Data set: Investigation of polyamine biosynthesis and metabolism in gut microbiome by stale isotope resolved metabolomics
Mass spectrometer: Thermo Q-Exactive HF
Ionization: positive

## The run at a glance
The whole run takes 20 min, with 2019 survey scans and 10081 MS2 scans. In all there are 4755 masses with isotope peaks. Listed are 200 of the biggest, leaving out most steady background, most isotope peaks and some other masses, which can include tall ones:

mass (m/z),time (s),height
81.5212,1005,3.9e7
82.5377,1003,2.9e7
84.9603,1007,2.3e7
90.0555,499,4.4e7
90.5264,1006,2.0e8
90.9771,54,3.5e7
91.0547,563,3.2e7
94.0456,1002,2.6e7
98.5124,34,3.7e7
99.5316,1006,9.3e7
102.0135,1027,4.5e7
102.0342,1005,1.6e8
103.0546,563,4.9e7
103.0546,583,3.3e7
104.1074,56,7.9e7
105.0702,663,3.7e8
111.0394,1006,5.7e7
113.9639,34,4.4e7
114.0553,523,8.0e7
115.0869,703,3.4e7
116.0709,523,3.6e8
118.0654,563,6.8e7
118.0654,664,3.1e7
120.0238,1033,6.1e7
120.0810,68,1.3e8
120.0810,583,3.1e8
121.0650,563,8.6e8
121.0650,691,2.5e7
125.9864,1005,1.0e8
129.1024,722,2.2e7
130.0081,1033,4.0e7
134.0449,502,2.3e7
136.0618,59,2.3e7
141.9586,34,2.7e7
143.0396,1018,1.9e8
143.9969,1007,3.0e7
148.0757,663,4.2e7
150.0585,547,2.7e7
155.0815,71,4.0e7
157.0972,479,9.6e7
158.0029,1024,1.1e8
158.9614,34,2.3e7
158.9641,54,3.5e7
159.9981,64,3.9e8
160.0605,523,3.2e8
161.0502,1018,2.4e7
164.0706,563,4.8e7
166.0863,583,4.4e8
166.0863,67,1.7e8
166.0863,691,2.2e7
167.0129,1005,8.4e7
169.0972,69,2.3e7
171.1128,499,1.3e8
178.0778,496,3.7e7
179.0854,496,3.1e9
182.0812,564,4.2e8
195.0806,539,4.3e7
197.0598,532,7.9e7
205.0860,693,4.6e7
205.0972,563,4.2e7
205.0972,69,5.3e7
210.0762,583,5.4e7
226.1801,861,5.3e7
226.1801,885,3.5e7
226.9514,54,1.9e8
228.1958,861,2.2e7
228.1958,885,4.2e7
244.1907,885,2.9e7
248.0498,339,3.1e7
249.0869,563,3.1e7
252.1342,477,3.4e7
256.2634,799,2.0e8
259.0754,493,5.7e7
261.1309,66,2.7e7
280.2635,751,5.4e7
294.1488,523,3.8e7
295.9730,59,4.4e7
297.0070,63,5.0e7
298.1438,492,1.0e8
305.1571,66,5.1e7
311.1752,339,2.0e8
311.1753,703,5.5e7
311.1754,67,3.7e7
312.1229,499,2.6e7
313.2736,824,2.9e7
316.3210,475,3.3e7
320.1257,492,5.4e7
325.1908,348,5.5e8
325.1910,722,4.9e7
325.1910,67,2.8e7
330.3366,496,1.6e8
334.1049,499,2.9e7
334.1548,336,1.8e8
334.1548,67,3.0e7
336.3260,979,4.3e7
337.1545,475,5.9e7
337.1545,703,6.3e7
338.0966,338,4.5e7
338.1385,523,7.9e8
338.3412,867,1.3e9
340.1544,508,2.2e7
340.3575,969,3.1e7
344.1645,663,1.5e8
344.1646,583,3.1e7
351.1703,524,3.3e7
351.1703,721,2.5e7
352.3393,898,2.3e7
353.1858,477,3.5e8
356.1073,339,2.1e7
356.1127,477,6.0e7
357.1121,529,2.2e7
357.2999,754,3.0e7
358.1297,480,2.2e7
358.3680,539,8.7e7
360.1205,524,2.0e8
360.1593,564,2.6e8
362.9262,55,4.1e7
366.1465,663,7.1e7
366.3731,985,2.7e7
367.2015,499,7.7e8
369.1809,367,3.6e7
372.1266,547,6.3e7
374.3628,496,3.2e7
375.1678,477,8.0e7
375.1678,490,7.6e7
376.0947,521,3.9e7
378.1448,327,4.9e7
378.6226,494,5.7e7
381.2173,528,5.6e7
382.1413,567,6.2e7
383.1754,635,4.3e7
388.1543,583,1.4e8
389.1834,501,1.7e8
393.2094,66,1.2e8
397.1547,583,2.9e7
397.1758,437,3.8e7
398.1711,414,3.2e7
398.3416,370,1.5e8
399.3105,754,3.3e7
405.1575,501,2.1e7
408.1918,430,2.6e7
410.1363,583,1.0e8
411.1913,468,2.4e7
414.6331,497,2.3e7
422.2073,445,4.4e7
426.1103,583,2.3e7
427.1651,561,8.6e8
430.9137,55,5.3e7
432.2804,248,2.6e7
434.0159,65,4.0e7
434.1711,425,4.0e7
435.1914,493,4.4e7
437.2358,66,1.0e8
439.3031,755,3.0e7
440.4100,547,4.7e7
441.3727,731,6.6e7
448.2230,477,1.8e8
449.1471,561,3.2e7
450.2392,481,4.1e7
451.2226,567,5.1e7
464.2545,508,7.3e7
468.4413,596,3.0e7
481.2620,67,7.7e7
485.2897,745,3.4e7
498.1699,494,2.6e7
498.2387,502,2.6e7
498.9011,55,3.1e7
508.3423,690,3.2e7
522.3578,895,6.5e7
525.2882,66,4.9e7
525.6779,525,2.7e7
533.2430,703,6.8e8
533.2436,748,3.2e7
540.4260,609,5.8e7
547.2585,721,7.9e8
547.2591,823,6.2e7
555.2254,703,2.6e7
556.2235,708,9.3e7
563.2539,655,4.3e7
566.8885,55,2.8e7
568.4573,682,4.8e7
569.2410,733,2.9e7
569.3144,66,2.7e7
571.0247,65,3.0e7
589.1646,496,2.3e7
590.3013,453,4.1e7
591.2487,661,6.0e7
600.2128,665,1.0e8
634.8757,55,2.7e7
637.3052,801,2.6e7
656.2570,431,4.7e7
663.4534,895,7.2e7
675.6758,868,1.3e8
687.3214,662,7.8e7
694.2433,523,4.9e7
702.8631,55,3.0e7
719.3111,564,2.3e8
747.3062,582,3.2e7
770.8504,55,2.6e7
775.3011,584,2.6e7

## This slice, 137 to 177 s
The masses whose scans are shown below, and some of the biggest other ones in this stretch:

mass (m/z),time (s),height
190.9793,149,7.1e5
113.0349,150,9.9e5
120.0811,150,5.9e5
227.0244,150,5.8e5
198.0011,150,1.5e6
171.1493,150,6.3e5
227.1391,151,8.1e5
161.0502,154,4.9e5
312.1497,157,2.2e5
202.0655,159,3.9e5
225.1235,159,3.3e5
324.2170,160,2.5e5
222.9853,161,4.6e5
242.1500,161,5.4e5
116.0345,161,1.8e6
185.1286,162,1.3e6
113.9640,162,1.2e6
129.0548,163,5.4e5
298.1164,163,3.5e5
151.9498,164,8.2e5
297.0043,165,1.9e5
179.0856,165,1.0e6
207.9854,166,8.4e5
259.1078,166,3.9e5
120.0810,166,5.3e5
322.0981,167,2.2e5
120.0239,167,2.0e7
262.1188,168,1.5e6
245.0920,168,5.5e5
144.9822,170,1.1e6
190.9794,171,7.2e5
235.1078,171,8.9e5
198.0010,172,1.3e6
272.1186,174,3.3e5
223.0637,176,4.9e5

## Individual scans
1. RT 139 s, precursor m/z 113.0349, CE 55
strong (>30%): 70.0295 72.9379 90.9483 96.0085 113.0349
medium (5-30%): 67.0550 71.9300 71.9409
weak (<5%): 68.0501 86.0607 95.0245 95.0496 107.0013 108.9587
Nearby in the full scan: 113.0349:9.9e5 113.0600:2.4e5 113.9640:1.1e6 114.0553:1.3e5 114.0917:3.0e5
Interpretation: [M+H]+ of C4H4N2O2, probably Uracil, O=c1cc[nH]c(=O)[nH]1.

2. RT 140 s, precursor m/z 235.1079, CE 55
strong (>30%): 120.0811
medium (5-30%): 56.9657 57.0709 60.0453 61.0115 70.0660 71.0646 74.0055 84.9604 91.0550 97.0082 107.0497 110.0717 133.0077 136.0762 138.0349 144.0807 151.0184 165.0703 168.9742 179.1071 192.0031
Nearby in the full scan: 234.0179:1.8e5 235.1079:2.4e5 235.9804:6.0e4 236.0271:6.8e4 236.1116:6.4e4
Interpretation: Tentative composition C12H15N2O3+. (p = 0.65).
Structure candidates for C12H14N2O3 [M+H]+, most likely first:
CYCLO(-PHE-SER), O=C1NC(Cc2ccccc2)C(=O)NC1CO: 21%
none of these: 79%
Peak formulas, by exact mass:
57.0709 = C4H9+
60.0453 = C2H6NO+
70.0660 = C4H8N+
91.0550 = C7H7+
107.0497 = C7H7O+
120.0811 = C8H10N+
136.0762 = C8H10NO+ loss of C4H5NO2
144.0807 = C10H10N+ loss of C2H5NO3
179.1071 = C11H15O2+ loss of CN2O

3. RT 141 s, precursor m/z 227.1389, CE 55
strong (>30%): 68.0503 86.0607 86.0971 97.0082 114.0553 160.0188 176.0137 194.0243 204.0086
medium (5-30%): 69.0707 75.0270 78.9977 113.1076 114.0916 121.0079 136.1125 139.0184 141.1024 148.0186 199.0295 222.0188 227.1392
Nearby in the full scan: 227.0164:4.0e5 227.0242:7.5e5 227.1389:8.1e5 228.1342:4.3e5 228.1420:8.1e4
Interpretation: Ion C11H19N2O3+, likely [M+H]+ of C11H18N2O3; structure open. Much of the strong signal is not assigned to this ion. The spectrum may be mixed.

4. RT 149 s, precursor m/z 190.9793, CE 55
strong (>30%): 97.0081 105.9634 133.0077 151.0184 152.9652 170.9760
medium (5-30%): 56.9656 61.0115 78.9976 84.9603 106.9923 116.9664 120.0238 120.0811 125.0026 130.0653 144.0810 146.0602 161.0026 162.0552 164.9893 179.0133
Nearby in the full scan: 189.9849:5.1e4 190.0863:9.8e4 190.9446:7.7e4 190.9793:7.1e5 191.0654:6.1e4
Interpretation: Likely inorganic or metal-containing ion. This scan alone may not settle the call. (p = 0.78)

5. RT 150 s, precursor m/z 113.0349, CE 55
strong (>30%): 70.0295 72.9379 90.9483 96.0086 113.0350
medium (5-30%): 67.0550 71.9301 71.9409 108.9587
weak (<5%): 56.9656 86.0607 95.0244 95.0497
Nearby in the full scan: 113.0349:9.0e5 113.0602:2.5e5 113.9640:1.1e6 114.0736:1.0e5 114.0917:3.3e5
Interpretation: [M+H]+ of C4H4N2O2, probably Uracil, O=c1cc[nH]c(=O)[nH]1.

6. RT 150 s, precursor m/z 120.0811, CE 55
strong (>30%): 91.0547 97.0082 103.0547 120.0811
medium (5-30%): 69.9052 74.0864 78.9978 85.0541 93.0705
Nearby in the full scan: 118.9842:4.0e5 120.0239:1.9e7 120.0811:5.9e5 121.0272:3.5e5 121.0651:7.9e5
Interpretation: The ion is C8H10N+. May be an in-source fragment. The spectrum may be mixed.

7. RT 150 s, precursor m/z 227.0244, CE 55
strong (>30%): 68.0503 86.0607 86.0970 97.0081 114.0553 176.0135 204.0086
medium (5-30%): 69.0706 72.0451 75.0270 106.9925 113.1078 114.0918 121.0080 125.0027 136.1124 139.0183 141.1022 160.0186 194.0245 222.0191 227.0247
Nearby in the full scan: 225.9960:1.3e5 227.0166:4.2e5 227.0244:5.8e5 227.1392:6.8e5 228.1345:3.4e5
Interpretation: By mass alone: 72.0451 C3H6NO+, 69.0706 C5H9+. No formula scored well. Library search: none. The spectrum may be mixed.

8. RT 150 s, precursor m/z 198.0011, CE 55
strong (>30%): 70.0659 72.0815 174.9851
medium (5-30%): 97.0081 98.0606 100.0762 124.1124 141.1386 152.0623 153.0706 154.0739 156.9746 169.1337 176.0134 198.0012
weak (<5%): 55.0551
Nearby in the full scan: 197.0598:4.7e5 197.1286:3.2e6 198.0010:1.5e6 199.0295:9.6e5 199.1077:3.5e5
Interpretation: No formula scored well. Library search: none.

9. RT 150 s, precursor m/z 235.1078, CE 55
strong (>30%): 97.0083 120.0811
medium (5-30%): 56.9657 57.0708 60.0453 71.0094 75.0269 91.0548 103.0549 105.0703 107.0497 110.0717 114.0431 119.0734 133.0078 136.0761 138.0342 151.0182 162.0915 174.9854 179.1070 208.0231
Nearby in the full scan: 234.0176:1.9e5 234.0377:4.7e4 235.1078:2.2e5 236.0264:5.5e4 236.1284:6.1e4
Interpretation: Ion C12H15N2O3+, likely [M+H]+ of C12H14N2O3; structure open. (p = 0.84).
Structure candidates for C12H14N2O3 [M+H]+, most likely first:
CYCLO(-PHE-SER), O=C1NC(Cc2ccccc2)C(=O)NC1CO: 53%
none of these: 47%
Peak formulas, by exact mass:
57.0708 = C4H9+
60.0453 = C2H6NO+
91.0548 = C7H7+
103.0549 = C8H7+
105.0703 = C8H9+
107.0497 = C7H7O+
120.0811 = C8H10N+
136.0761 = C8H10NO+ loss of C4H5NO2
162.0915 = C10H12NO+ loss of C2H3NO2
179.1070 = C11H15O2+ loss of CN2O

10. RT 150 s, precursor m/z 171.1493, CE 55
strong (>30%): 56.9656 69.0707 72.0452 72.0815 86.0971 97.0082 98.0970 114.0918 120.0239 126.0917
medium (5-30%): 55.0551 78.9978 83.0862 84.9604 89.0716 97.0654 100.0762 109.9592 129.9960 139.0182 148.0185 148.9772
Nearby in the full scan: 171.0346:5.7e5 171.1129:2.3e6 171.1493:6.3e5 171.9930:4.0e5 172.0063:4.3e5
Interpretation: Ion C9H19N2O+, likely [M+H]+ of C9H18N2O; structure open. (p = 0.88) The spectrum may be mixed.
Peak formulas, by exact mass:
55.0551 = C4H7+
69.0707 = C5H9+
72.0452 = C3H6NO+ loss of C6H13N
72.0815 = C4H10N+ loss of C5H9NO
83.0862 = C6H11+ loss of C3H8N2O
86.0971 = C5H12N+ loss of C4H7NO
89.0716 = C3H9N2O+ loss of C6H10
97.0654 = C6H9O+ loss of C3H10N2
98.0970 = C6H12N+ loss of C3H7NO
100.0762 = C5H10NO+ loss of C4H9N
114.0918 = C6H12NO+ loss of C3H7N
126.0917 = C7H12NO+ loss of C2H7N

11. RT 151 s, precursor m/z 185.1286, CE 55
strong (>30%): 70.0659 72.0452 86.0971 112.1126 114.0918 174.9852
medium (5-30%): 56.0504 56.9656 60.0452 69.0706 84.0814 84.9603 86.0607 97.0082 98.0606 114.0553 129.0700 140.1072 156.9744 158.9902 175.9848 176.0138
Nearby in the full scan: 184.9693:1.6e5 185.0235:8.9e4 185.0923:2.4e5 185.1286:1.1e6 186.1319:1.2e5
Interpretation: The ion is C9H17N2O2+. (p = 0.98). Class: Carboxylic acids and derivatives.
Structure candidates for C9H16N2O2 [M+H]+, most likely first:
3-methyl-6-(2-methylpropyl)piperazine-2,5-dione, CC(C)CC1NC(=O)C(C)NC1=O: 18%
none of these: 82%
Peak formulas, by exact mass:
56.0504 = C3H6N+
60.0452 = C2H6NO+
69.0706 = C5H9+
70.0659 = C4H8N+
72.0452 = C3H6NO+
84.0814 = C5H10N+
86.0607 = C4H8NO+ loss of C5H9NO
86.0971 = C5H12N+ loss of C4H5NO2
98.0606 = C5H8NO+ loss of C4H9NO
112.1126 = C7H14N+ loss of C2H3NO2
114.0553 = C5H8NO2+ loss of C4H9N
114.0918 = C6H12NO+ loss of C3H5NO
140.1072 = C8H14NO+ loss of CH3NO

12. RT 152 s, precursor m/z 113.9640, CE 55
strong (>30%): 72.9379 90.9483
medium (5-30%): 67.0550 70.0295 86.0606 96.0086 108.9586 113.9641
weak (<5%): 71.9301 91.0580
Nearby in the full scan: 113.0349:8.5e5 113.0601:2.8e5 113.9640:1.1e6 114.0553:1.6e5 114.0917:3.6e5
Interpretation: No formula scored well. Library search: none.

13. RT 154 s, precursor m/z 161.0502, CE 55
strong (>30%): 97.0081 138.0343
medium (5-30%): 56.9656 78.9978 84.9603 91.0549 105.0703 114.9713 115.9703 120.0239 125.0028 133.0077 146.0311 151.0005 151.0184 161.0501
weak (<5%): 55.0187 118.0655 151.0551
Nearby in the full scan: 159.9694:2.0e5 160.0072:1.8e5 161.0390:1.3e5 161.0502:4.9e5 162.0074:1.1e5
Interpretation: No formula scored well. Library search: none.

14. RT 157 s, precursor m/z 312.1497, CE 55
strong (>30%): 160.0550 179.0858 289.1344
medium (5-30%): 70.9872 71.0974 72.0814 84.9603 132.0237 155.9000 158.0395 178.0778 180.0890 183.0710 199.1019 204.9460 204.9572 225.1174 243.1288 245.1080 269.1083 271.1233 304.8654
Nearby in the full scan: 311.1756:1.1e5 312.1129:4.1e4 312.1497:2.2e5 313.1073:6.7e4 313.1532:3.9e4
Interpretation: By mass alone: 72.0814 C4H10N+. No formula scored well. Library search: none.

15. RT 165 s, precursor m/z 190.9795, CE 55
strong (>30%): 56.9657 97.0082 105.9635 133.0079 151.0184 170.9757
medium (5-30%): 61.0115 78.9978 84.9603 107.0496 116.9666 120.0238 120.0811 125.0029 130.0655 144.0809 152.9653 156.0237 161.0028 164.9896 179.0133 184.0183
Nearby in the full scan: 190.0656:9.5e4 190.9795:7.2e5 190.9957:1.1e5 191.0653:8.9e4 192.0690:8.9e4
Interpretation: Likely inorganic or metal-containing ion. This scan alone may not settle the call. (p = 0.78)

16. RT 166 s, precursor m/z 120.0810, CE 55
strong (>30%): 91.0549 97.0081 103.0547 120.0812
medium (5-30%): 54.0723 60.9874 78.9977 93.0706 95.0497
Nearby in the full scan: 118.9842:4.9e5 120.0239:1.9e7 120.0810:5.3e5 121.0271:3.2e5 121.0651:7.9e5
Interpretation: The ion is C8H10N+. The spectrum may be mixed.

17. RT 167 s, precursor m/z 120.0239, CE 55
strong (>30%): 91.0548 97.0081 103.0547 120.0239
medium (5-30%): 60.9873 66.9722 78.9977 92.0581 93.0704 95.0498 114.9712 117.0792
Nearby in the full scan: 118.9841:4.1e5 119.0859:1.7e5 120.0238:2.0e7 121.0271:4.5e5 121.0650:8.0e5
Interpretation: No formula scored well. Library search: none.

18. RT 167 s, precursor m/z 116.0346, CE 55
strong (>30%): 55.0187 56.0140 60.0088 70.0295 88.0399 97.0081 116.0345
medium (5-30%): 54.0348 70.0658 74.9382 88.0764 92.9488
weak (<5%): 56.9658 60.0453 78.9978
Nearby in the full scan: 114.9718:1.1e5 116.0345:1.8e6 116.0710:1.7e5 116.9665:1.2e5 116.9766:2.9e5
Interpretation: Ion C4H6NO3+, likely [M+H]+ of C4H5NO3; structure open. (p = 0.83).
Structure candidates for C4H5NO3 [M+H]+, most likely first:
N-Hydroxysuccinimide, O=C1CCC(=O)N1O: 27%
none of these: 73%
Peak formulas, by exact mass:
54.0348 = C3H4N+ loss of CH2O3
55.0187 = C3H3O+ loss of CH3NO2
56.0140 = C2H2NO+ loss of C2H4O2
60.0088 = CH2NO2+ loss of C3H4O
60.0453 = C2H6NO+ loss of C2O2
70.0295 = C3H4NO+ loss of CH2O2
88.0399 = C3H6NO2+ loss of CO
116.0345 = precursor

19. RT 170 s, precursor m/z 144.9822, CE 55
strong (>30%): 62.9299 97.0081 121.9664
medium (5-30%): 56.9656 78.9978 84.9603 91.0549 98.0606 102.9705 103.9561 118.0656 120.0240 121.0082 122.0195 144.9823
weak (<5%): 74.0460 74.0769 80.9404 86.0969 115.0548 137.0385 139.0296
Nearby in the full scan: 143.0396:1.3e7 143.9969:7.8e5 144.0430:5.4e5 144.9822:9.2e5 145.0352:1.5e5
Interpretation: Likely inorganic or metal-containing ion. (p = 0.80)

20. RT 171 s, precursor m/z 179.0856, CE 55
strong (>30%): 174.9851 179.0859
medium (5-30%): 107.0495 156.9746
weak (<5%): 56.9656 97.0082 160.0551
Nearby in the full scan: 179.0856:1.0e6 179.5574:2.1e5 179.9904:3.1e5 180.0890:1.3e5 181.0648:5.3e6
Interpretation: The ion is C14H11+. May be an in-source fragment.

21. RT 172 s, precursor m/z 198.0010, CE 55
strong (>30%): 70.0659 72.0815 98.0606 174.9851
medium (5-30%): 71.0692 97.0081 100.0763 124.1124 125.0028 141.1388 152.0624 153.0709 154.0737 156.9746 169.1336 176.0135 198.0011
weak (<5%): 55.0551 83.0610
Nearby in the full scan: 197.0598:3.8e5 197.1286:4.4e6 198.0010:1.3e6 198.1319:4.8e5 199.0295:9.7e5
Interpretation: No formula scored well. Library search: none.

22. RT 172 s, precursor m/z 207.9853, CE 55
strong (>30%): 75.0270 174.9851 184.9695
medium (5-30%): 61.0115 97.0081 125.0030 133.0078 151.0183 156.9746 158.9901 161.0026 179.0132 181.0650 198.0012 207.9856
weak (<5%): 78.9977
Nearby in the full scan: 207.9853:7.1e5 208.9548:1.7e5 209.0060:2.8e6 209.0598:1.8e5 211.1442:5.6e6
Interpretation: Likely inorganic or metal-containing ion. This scan alone may not settle the call. (p = 0.78)

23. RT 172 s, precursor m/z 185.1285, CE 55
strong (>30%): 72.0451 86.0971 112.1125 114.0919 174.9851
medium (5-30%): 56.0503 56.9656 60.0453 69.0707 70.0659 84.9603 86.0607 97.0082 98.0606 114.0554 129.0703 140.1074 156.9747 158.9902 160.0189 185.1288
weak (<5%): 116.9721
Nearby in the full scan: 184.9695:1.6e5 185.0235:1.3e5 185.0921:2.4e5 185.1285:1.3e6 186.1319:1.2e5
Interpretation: The ion is C9H17N2O2+. (p = 0.98).
Structure candidates for C9H16N2O2 [M+H]+, most likely first:
3-methyl-6-(2-methylpropyl)piperazine-2,5-dione, CC(C)CC1NC(=O)C(C)NC1=O: 18%
none of these: 82%
Peak formulas, by exact mass:
56.0503 = C3H6N+
60.0453 = C2H6NO+
69.0707 = C5H9+
70.0659 = C4H8N+
72.0451 = C3H6NO+
86.0607 = C4H8NO+ loss of C5H9NO
86.0971 = C5H12N+ loss of C4H5NO2
98.0606 = C5H8NO+ loss of C4H9NO
112.1125 = C7H14N+ loss of C2H3NO2
114.0554 = C5H8NO2+ loss of C4H9N
114.0919 = C6H12NO+ loss of C3H5NO
140.1074 = C8H14NO+ loss of CH3NO
185.1288 = precursor

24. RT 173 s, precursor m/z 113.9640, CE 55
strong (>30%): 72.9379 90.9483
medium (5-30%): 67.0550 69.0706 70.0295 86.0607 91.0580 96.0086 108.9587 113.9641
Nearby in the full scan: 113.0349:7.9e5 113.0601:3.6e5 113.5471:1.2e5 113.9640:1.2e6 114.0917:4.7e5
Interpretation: No formula scored well. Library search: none.

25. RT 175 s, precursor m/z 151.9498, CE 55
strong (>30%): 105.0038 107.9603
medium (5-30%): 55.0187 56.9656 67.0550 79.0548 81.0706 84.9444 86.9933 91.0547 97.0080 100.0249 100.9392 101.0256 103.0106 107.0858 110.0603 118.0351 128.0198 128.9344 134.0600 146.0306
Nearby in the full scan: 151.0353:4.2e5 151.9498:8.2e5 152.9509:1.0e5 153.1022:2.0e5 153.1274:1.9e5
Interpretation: Neutral losses: CO2 to 107.9603. No formula scored well. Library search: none.

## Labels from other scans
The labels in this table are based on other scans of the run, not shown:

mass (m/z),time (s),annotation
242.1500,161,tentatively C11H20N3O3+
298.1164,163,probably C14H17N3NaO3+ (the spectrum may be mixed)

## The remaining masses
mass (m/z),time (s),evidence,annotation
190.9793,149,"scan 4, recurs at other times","probably an inorganic or metal-containing ion (perhaps background, or a peak's tail)"
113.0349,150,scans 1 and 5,"likely Uracil, C4H4N2O2 [M+H]+"
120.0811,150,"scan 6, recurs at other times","probably C8H10N+ (the spectrum may be mixed) (perhaps background, or a peak's tail)"
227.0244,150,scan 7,unknown
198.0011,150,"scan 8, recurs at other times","unknown (perhaps background, or a peak's tail)"
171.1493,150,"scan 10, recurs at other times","probably C9H18N2O [M+H]+ (the spectrum may be mixed) (perhaps background, or a peak's tail)"
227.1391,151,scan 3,probably C11H18N2O3 [M+H]+ (the spectrum may be mixed)
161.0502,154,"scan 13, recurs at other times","unknown (perhaps background, or a peak's tail)"
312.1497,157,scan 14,unknown
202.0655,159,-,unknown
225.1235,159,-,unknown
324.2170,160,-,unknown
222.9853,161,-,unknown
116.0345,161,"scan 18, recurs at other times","probably C4H5NO3 [M+H]+ (perhaps background, or a peak's tail)"
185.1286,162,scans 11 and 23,C9H17N2O2+
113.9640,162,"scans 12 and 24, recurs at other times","unknown (perhaps background, or a peak's tail)"
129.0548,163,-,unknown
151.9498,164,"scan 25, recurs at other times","unknown (perhaps background, or a peak's tail)"
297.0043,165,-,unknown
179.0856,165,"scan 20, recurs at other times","probably C14H11+ (perhaps background, or a peak's tail)"
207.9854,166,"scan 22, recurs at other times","probably an inorganic or metal-containing ion (perhaps background, or a peak's tail)"
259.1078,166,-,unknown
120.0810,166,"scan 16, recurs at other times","probably C8H10N+ (the spectrum may be mixed) (perhaps background, or a peak's tail)"
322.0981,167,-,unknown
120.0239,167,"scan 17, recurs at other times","unknown (perhaps background, or a peak's tail)"
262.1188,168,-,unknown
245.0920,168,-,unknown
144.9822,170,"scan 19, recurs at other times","probably an inorganic or metal-containing ion (perhaps background, or a peak's tail)"
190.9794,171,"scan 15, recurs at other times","probably an inorganic or metal-containing ion (perhaps background, or a peak's tail)"
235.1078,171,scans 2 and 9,probably C12H14N2O3 [M+H]+
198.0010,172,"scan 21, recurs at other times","unknown (perhaps background, or a peak's tail)"
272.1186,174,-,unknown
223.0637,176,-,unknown